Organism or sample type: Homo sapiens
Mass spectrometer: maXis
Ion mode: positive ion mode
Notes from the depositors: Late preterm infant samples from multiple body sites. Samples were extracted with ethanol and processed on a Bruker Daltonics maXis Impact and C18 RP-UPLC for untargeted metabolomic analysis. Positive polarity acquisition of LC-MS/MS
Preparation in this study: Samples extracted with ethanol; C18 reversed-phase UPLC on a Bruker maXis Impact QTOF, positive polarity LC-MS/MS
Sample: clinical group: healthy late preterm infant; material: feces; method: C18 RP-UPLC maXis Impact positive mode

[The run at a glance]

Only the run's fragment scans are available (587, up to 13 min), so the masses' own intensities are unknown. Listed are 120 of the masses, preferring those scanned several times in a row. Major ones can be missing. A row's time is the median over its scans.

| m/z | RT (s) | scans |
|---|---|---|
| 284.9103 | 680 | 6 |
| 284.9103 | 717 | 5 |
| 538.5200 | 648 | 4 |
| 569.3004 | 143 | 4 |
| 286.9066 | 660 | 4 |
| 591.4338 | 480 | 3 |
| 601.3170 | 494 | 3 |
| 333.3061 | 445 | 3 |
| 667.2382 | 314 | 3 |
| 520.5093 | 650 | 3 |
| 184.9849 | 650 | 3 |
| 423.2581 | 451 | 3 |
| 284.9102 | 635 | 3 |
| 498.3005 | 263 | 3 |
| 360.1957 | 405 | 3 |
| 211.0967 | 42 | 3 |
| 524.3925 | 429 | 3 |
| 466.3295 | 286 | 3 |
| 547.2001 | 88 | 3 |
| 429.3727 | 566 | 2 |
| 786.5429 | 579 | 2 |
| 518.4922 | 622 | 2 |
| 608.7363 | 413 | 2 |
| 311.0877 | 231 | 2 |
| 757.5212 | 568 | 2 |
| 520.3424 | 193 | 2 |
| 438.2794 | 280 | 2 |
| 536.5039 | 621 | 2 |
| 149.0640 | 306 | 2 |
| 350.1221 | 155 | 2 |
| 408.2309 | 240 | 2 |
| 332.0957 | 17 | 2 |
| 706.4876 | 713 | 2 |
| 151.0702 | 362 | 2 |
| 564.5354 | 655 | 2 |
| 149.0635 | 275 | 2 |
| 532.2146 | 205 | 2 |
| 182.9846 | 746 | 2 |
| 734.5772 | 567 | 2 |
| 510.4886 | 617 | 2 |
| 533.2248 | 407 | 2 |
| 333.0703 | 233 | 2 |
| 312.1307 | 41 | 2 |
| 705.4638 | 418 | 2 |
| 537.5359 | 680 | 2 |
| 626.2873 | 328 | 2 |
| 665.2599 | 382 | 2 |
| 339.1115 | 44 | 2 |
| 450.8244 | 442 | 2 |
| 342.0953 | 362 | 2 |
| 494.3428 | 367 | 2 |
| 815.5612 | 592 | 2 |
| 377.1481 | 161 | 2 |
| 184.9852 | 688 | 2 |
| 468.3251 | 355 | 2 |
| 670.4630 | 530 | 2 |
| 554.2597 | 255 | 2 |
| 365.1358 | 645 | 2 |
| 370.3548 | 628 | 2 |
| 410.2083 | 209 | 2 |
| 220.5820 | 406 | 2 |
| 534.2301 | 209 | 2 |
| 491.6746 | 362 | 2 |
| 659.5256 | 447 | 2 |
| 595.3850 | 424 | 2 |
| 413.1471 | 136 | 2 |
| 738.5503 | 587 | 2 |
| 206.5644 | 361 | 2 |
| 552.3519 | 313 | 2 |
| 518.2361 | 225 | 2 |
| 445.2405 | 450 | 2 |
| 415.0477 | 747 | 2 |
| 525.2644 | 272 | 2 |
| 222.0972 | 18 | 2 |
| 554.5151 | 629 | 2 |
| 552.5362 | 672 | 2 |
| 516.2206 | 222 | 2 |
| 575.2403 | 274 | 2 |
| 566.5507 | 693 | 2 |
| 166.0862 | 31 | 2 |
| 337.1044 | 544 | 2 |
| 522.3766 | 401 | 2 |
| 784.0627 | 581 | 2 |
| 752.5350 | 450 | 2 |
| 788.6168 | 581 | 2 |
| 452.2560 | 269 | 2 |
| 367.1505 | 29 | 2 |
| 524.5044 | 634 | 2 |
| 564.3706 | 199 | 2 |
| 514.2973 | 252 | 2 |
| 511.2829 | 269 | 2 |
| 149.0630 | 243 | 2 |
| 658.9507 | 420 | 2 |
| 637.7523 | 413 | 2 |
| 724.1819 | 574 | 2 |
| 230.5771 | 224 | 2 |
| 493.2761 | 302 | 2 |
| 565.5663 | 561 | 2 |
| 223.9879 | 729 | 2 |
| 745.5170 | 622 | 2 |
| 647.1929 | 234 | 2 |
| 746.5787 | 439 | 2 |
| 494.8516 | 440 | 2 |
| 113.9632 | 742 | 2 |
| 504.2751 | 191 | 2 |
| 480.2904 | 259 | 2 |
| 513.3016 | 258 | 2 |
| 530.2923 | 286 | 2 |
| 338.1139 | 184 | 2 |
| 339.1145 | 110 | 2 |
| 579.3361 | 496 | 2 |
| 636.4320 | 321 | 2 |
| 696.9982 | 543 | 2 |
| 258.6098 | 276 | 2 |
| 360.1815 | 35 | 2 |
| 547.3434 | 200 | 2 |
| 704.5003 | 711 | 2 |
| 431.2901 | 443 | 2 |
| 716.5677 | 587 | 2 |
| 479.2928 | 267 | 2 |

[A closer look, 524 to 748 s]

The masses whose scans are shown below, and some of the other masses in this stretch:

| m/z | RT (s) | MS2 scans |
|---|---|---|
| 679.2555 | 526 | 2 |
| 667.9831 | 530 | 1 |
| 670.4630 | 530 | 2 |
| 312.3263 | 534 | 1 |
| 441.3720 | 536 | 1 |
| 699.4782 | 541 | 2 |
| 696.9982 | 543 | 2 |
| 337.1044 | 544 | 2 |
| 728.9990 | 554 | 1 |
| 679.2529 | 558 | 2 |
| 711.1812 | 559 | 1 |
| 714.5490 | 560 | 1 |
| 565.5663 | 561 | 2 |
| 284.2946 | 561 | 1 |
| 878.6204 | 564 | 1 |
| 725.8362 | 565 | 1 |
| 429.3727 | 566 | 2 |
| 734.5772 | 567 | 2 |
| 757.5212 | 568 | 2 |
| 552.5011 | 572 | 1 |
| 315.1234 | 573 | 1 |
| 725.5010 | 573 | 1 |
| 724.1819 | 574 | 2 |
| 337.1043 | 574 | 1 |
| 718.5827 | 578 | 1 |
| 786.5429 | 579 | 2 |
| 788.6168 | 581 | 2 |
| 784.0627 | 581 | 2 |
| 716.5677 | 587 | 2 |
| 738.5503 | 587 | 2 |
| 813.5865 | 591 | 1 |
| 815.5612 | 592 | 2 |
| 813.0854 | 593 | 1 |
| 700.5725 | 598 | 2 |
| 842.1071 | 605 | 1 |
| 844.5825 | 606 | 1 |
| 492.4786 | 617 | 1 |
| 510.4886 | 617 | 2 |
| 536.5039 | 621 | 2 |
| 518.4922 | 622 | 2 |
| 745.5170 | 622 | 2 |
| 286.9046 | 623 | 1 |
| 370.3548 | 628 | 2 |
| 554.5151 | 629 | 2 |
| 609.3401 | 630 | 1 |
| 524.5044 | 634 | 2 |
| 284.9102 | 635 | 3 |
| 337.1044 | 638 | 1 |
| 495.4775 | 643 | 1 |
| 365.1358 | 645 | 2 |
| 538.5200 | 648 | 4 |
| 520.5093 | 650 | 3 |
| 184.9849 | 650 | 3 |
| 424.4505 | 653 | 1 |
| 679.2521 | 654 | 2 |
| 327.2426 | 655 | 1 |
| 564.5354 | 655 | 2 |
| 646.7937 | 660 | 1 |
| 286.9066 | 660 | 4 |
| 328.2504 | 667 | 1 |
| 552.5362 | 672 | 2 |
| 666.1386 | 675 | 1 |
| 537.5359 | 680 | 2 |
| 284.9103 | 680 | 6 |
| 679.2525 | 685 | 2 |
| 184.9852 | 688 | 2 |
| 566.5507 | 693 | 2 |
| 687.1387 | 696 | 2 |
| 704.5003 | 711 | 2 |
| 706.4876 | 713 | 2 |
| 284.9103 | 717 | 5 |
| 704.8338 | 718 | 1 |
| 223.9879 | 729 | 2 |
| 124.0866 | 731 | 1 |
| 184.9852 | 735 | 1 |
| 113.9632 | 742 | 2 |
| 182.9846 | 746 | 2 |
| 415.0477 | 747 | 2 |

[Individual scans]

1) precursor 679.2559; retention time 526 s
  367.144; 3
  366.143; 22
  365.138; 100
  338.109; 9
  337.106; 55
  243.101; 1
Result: Formula candidates: C33H43O15+ 0.17; C40H39O10+ 0.10.

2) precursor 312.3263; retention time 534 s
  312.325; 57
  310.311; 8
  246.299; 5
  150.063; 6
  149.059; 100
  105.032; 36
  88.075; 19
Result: Best ion formula, uncertain: C20H42NO+. This scan alone may not settle the call.

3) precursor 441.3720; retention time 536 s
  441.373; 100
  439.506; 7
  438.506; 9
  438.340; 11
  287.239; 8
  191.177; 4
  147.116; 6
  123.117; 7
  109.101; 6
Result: The ion is C30H49O2+. This scan alone may not settle the call. Confidence 0.97.
Candidates for C30H48O2 [M+H]+, with the chance of each: 11-oxo-alpha-amyrin, CC1CCC2(C)CCC3(C)C(=CC(=O)C4C5(C)CCC(O)C(C)(C)C5CCC43C)C2C1C: 0.19 | 11-oxo-beta-amyrin, CC1(C)CCC2(C)CCC3(C)C(=CC(=O)C4C5(C)CCC(O)C(C)(C)C5CCC43C)C2C1: 0.04 | something else: 0.77
Peak assignments: m/z 441.373 C30H49O2+ (precursor) | m/z 287.239 C20H31O+ | m/z 191.177 C14H23+ | m/z 147.116 C11H15+ | m/z 123.117 C9H15+ | m/z 109.101 C8H13+

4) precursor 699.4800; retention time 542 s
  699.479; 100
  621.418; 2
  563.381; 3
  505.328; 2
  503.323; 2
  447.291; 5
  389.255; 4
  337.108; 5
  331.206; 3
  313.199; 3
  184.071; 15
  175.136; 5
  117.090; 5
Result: A weak lead: PC 30:4, C38H68NO8P, [M+H]+. What was isolated is the M+1 isotope of that ion. Confidence 0.51.

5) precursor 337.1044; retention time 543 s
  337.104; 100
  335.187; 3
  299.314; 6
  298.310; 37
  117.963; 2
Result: Best ion formula, uncertain: C18H18NaO5+. This scan alone may not settle the call.

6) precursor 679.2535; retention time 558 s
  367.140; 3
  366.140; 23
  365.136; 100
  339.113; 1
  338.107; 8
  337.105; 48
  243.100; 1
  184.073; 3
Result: Formula candidates: C40H39O10+ 0.14.

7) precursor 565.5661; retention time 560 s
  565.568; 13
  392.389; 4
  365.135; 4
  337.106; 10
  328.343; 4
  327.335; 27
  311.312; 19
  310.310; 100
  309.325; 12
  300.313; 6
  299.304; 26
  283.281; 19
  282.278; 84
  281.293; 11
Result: Likely N-[2-(hexadecanoylamino)ethyl]octadecanamide, CCCCCCCCCCCCCCCCCC(=O)NCCNC(=O)CCCCCCCCCCCCCCC or a close isomer (C36H72N2O2, [M+H]+). Confidence 0.73.
Peak assignments: m/z 565.568 C36H73N2O2+ (precursor) | m/z 392.389 C26H50NO+ | m/z 327.335 C20H43N2O+ | m/z 310.310 C20H40NO+ | m/z 309.325 C20H41N2+ | m/z 299.304 C18H39N2O+ | m/z 282.278 C18H36NO+ | m/z 281.293 C18H37N2+

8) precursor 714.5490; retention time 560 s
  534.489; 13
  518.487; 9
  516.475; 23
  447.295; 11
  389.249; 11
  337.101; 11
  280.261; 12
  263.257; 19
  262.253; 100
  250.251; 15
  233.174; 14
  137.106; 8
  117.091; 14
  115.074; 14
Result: Likely the lipid HexCer 34:2;O3 (C40H75NO9, [M+H]+). Confidence 0.74.
Peak assignments: m/z 534.489 C34H64NO3+ | m/z 516.475 C34H62NO2+ | m/z 447.295 C23H43O8+ | m/z 280.261 C18H34NO+ | m/z 262.253 C18H32N+ | m/z 250.251 C17H32N+ | m/z 233.174 C12H25O4+ | m/z 117.091 C6H13O2+ | m/z 115.074 C6H11O2+

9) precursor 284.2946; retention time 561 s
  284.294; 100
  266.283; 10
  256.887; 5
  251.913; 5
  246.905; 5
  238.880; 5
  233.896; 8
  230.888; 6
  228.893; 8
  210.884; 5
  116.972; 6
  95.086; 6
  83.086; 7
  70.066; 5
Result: The ion is C18H38NO+. Possibly formed in the source.

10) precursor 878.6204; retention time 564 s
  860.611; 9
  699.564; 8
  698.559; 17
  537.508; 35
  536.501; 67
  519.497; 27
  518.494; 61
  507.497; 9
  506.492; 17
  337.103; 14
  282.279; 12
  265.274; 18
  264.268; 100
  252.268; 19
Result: A weak lead: Hex2Cer 34:1;O3, C46H87NO14, [M+H]+. Confidence 0.88.
Peak assignments: m/z 860.611 C46H86NO13+ (H2O lost) | m/z 698.559 C40H76NO8+ | m/z 536.501 C34H66NO3+ | m/z 518.494 C34H64NO2+ | m/z 506.492 C33H64NO2+ | m/z 282.279 C18H36NO+ | m/z 264.268 C18H34N+ | m/z 252.268 C17H34N+

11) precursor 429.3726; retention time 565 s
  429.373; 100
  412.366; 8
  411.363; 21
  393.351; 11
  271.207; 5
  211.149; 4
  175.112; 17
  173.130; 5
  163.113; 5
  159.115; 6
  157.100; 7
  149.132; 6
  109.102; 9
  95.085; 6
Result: [M+H]+ of C29H48O2; a weak lead is CCC(CCC(C)C1CCC2C3C(=O)C=C4CC(O)CCC4(C)C3CCC12C)C(C)C or something close to it. Confidence 0.51. Likely class: Steroids and steroid derivatives.
Candidates for C29H48O2 [M+H]+, with the chance of each: CCC(CCC(C)C1CCC2C3C(=O)C=C4CC(O)CCC4(C)C3CCC12C)C(C)C: 0.35 | CCC(CCC(C)C1CCC2C3C(C=O)=C4CC(O)CCC4(C)C3CCC12C)C(C)C: 0.07 | Stigmastane-3,6-dione, CCC(CCC(C)C1CCC2C3CC(=O)C4CC(=O)CCC4(C)C3CCC12C)C(C)C: 0.05 | something else: 0.53
Peak assignments: m/z 429.373 C29H49O2+ (precursor) | m/z 411.363 C29H47O+ (H2O lost) | m/z 393.351 C29H45+ (2 H2O lost) | m/z 271.207 C19H27O+ | m/z 211.149 C16H19+ | m/z 175.112 C12H15O+ | m/z 163.113 C11H15O+ | m/z 159.115 C12H15+ | m/z 157.100 C12H13+ | m/z 149.132 C11H17+ | m/z 109.102 C8H13+ | m/z 95.085 C7H11+

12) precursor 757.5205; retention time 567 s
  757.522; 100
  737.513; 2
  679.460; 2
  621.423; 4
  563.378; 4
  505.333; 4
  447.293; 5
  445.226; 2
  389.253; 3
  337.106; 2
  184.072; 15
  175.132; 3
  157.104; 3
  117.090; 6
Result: Best ion formula, uncertain: C42H75N2NaO6P+. Another ion of the same compound would help confirm this. Confidence 0.83.
Peak assignments: m/z 757.522 C42H75N2NaO6P+ (precursor) | m/z 175.132 C9H19O3+ | m/z 117.090 C6H13O2+

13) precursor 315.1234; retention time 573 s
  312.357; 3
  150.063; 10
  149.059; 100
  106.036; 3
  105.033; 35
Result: Likely Diethylene glycol dibenzoate, O=C(OCCOCCOC(=O)c1ccccc1)c1ccccc1 or a close isomer (C18H18O5, [M+H]+). Confidence 0.89.
Candidates for C18H18O5 [M+H]+, with the chance of each: Diethylene glycol dibenzoate, O=C(OCCOCCOC(=O)c1ccccc1)c1ccccc1: 0.42 | something else: 0.58
Peak assignments: m/z 149.059 C9H9O2+ | m/z 105.033 C7H5O+

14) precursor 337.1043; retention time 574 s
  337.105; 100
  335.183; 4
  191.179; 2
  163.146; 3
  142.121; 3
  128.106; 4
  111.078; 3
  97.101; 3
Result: Elutes with scan 13, and the two masses fit one molecule, C18H18O5, as [M+H]+ there and [M+Na]+ here. So this ion is probably C18H18NaO5+.

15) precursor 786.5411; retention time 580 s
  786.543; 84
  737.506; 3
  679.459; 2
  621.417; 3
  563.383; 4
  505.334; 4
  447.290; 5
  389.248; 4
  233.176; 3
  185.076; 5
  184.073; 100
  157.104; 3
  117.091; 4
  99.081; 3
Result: Best ion formula, uncertain: C44H78NNaO7P+. Another ion of the same compound would help confirm this. Confidence 0.72.

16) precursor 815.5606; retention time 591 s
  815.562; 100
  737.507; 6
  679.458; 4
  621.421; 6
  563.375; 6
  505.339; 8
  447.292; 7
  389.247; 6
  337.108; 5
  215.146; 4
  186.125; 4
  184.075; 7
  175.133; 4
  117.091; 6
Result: Mass differences fit C6H6 to 737.507.

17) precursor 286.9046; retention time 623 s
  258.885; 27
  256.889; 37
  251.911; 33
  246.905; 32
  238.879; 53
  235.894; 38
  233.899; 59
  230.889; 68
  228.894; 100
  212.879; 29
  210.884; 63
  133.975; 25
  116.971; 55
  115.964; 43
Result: Reads as inorganic or metal-containing ion. Confidence 0.80.

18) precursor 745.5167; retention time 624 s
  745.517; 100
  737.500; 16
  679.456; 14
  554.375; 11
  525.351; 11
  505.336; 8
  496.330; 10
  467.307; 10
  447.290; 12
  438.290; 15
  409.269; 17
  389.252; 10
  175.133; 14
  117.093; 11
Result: Low-mass fragments fit 117.093 C6H13O2+.

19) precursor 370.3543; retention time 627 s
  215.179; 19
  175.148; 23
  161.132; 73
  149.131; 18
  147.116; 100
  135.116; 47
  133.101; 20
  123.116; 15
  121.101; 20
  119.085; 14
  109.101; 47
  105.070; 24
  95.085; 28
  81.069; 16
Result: Best ion formula, uncertain: C27H45+. What was isolated is the M+1 isotope of that ion. Confidence 0.80.

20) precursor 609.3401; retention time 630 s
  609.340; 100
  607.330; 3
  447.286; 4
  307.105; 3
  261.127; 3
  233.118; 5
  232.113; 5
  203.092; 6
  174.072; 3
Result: Best ion formula, uncertain: C34H50NaO8+. This scan alone may not settle the call. Confidence 0.67.
Peak assignments: m/z 609.340 C34H50NaO8+ (precursor) | m/z 447.286 C28H40NaO3+ | m/z 233.118 C14H17O3+ | m/z 203.092 C9H15O5+

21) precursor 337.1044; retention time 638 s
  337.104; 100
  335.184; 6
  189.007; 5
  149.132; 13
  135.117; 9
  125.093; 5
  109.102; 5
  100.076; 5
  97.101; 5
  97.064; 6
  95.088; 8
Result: Best ion formula, uncertain: C18H18NaO5+. Another ion of the same compound would help confirm this.

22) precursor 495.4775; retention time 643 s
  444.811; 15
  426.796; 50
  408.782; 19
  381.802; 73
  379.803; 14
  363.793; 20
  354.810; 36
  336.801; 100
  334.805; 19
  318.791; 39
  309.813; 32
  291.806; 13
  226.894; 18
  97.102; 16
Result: Best ion formula, uncertain: C32H63O3+. This scan alone may not settle the call. Some main peaks are unassigned, so the spectrum may be mixed.

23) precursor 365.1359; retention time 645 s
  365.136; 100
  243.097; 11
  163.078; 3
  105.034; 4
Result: Best ion formula, uncertain: C20H22NaO5+. Confidence 0.59.
Peak assignments: m/z 365.136 C20H22NaO5+ (precursor) | m/z 243.097 C13H16NaO3+ | m/z 105.034 C7H5O+

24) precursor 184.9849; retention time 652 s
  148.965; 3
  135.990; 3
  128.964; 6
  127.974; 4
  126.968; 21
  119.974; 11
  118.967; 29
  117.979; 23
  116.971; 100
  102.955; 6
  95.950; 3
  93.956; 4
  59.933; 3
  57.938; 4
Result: Reads as inorganic or metal-containing ion. Confidence 0.80.

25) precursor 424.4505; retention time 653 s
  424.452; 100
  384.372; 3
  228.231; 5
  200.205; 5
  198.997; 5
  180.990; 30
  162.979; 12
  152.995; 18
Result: Best ion formula, uncertain: C28H58NO+. This scan alone may not settle the call.

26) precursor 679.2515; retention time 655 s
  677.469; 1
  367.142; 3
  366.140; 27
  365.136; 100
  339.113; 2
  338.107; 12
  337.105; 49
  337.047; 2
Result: Formula candidates: C40H39O10+ 0.11.

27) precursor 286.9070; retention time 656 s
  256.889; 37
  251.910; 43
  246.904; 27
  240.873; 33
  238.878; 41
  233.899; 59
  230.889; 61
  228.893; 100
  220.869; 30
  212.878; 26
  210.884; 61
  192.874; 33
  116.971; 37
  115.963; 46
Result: Reads as inorganic or metal-containing ion. Confidence 0.80.

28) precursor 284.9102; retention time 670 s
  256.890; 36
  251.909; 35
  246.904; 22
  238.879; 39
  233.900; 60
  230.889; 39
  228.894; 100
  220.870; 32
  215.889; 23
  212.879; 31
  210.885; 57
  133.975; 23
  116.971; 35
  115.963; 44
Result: Reads as inorganic or metal-containing ion. Confidence 0.80.

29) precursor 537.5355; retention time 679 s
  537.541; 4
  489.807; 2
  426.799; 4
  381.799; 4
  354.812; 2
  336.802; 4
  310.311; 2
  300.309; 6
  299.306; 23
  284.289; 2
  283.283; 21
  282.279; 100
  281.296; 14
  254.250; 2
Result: [M+H]+ of C34H68N2O2; a weak lead is N-[2-(hexadecanoylamino)ethyl]hexadecanamide, CCCCCCCCCCCCCCCC(=O)NCCNC(=O)CCCCCCCCCCCCCCC or something close to it. This scan alone may not settle the call. Confidence 0.53.
Peak assignments: m/z 537.541 C34H69N2O2+ (precursor) | m/z 299.306 C18H39N2O+ | m/z 282.279 C18H36NO+ | m/z 281.296 C18H37N2+

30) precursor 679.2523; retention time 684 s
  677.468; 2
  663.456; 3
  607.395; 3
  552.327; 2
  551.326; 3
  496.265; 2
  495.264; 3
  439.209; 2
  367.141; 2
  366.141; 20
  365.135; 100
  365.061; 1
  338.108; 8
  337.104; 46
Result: Formula candidates: C40H39O10+ 0.35.

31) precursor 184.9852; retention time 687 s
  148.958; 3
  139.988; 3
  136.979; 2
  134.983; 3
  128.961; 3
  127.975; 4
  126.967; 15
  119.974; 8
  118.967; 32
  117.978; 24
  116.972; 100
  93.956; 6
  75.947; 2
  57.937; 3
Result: Reads as inorganic or metal-containing ion. Confidence 0.80.

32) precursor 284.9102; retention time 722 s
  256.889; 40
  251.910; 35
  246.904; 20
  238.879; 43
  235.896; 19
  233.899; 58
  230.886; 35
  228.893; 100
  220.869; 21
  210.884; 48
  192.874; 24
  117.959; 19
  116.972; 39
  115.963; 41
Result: Reads as inorganic or metal-containing ion. Confidence 0.80.

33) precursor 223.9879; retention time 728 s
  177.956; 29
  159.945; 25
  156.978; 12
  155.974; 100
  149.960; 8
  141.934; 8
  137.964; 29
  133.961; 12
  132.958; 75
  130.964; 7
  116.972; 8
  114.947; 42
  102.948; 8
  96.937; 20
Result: Reads as inorganic or metal-containing ion. Confidence 0.80.

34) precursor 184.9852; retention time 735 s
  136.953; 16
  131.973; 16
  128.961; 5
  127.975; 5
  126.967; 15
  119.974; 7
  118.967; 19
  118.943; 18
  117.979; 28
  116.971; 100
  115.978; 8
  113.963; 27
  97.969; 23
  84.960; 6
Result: Reads as inorganic or metal-containing ion. Confidence 0.80.

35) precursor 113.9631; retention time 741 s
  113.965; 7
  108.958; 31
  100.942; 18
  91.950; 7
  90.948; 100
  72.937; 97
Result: Reads as inorganic or metal-containing ion. Confidence 0.80.

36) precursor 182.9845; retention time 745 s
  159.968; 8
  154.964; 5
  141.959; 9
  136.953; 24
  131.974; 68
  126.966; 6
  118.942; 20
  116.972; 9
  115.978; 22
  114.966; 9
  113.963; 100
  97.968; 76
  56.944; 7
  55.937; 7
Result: Reads as inorganic or metal-containing ion. Confidence 0.80.

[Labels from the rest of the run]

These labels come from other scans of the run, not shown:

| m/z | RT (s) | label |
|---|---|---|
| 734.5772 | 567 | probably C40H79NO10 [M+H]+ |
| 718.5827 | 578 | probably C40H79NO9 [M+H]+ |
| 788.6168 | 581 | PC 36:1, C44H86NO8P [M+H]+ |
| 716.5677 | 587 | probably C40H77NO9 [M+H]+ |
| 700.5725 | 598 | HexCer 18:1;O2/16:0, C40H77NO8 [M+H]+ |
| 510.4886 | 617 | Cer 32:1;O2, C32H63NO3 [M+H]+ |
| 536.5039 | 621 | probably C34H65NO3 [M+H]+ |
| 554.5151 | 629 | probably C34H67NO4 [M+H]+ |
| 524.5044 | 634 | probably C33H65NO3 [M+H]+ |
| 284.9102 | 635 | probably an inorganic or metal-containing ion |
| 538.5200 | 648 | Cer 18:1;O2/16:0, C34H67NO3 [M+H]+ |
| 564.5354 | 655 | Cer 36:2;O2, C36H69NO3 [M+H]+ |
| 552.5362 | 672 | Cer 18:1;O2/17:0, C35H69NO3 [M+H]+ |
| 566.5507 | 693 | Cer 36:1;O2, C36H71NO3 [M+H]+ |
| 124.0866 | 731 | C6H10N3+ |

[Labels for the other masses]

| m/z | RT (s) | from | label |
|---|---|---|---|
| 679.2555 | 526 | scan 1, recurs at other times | unknown (perhaps background, or a peak's tail) |
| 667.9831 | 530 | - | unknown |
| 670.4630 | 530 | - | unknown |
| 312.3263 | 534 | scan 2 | tentatively C20H42NO+ |
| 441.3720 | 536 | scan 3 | probably C30H49O2+ |
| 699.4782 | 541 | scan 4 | perhaps an isotope peak of C38H69NO8P+ |
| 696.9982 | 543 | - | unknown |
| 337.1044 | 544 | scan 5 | tentatively C18H18NaO5+ |
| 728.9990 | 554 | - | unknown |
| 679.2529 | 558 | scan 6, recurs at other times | unknown (perhaps background, or a peak's tail) |
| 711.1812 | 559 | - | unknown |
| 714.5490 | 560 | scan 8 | likely HexCer 34:2;O3, C40H75NO9 [M+H]+ |
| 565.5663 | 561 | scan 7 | likely N-[2-(hexadecanoylamino)ethyl]octadecanamide or an isomer, C36H72N2O2 [M+H]+, usually a lab contaminant |
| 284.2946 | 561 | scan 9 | probably C18H38NO+ |
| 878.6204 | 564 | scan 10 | tentatively Hex2Cer 34:1;O3, C46H87NO14 [M+H]+ |
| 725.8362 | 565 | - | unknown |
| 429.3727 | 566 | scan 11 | tentatively CCC(CCC(C)C1CCC2C3C(=O)C=C4CC(O)CCC4(C)C3CCC12C)C(C)C or an isomer, C29H48O2 [M+H]+ |
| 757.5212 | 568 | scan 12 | tentatively C42H75N2NaO6P+ |
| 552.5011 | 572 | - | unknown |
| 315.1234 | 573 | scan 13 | likely Diethylene glycol dibenzoate or an isomer, C18H18O5 [M+H]+, usually a lab contaminant |
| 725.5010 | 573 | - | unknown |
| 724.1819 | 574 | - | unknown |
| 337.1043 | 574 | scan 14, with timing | probably [M+Na]+ of the molecule that gives 315.1234 (likely Diethylene glycol dibenzoate or an isomer), usually a lab contaminant |
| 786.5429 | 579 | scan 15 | tentatively C44H78NNaO7P+ |
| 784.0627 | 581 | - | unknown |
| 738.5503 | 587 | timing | probably [M+Na]+ of the molecule that gives 716.5677 (C40H77NO9) |
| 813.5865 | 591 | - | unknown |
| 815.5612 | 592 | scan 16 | unknown |
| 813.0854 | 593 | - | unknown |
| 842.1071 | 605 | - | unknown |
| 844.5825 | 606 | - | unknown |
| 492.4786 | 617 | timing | probably [M+H-H2O]+ of the molecule that gives 510.4886 (Cer 32:1;O2) |
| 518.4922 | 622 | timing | probably [M+H-H2O]+ of the molecule that gives 536.5039 (C34H65NO3) |
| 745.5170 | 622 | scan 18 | unknown |
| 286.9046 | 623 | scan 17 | probably an inorganic or metal-containing ion |
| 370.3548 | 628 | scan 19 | perhaps an isotope peak of C27H45+ |
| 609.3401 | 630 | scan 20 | tentatively C34H50NaO8+ |
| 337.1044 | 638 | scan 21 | tentatively C18H18NaO5+ |
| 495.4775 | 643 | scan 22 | tentatively C32H63O3+ (the spectrum may be mixed) |
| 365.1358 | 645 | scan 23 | tentatively C20H22NaO5+ |
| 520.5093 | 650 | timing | probably [M+H-H2O]+ of the molecule that gives 538.5200 (Cer 18:1;O2/16:0) |
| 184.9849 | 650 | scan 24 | probably an inorganic or metal-containing ion |
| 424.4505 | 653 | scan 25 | tentatively C28H58NO+ |
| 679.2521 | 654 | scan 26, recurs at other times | unknown (perhaps background, or a peak's tail) |
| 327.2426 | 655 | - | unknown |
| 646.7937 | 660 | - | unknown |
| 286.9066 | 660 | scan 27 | probably an inorganic or metal-containing ion |
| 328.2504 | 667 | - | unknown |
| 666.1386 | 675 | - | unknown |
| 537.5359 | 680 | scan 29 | tentatively N-[2-(hexadecanoylamino)ethyl]hexadecanamide or an isomer, C34H68N2O2 [M+H]+, usually a lab contaminant |
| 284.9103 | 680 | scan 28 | probably an inorganic or metal-containing ion |
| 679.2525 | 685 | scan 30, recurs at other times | unknown (perhaps background, or a peak's tail) |
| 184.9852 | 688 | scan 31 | probably an inorganic or metal-containing ion |
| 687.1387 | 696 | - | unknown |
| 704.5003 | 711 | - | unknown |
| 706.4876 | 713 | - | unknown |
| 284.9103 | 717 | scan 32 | probably an inorganic or metal-containing ion |
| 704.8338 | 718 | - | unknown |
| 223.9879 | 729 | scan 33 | probably an inorganic or metal-containing ion |
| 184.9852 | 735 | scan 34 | probably an inorganic or metal-containing ion |
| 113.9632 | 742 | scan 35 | probably an inorganic or metal-containing ion |
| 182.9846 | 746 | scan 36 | probably an inorganic or metal-containing ion |
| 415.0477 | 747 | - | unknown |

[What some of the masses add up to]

- At 573 s, 2 masses probably come from one molecule, likely Diethylene glycol dibenzoate or an isomer (C18H18O5), usually a lab contaminant: 315.1234 [M+H]+ and 337.1043 [M+Na]+.
- At 587 s, 2 masses probably come from one molecule, C40H77NO9: 716.5677 [M+H]+ and 738.5503 [M+Na]+.
- At 617 s, 2 masses probably come from one molecule, Cer 32:1;O2 (C32H63NO3): 510.4886 [M+H]+ and 492.4786 [M+H-H2O]+.
- At 621 s, 2 masses probably come from one molecule, C34H65NO3: 536.5039 [M+H]+ and 518.4922 [M+H-H2O]+.
- At 648 s, 2 masses probably come from one molecule, Cer 18:1;O2/16:0 (C34H67NO3): 538.5200 [M+H]+ and 520.5093 [M+H-H2O]+.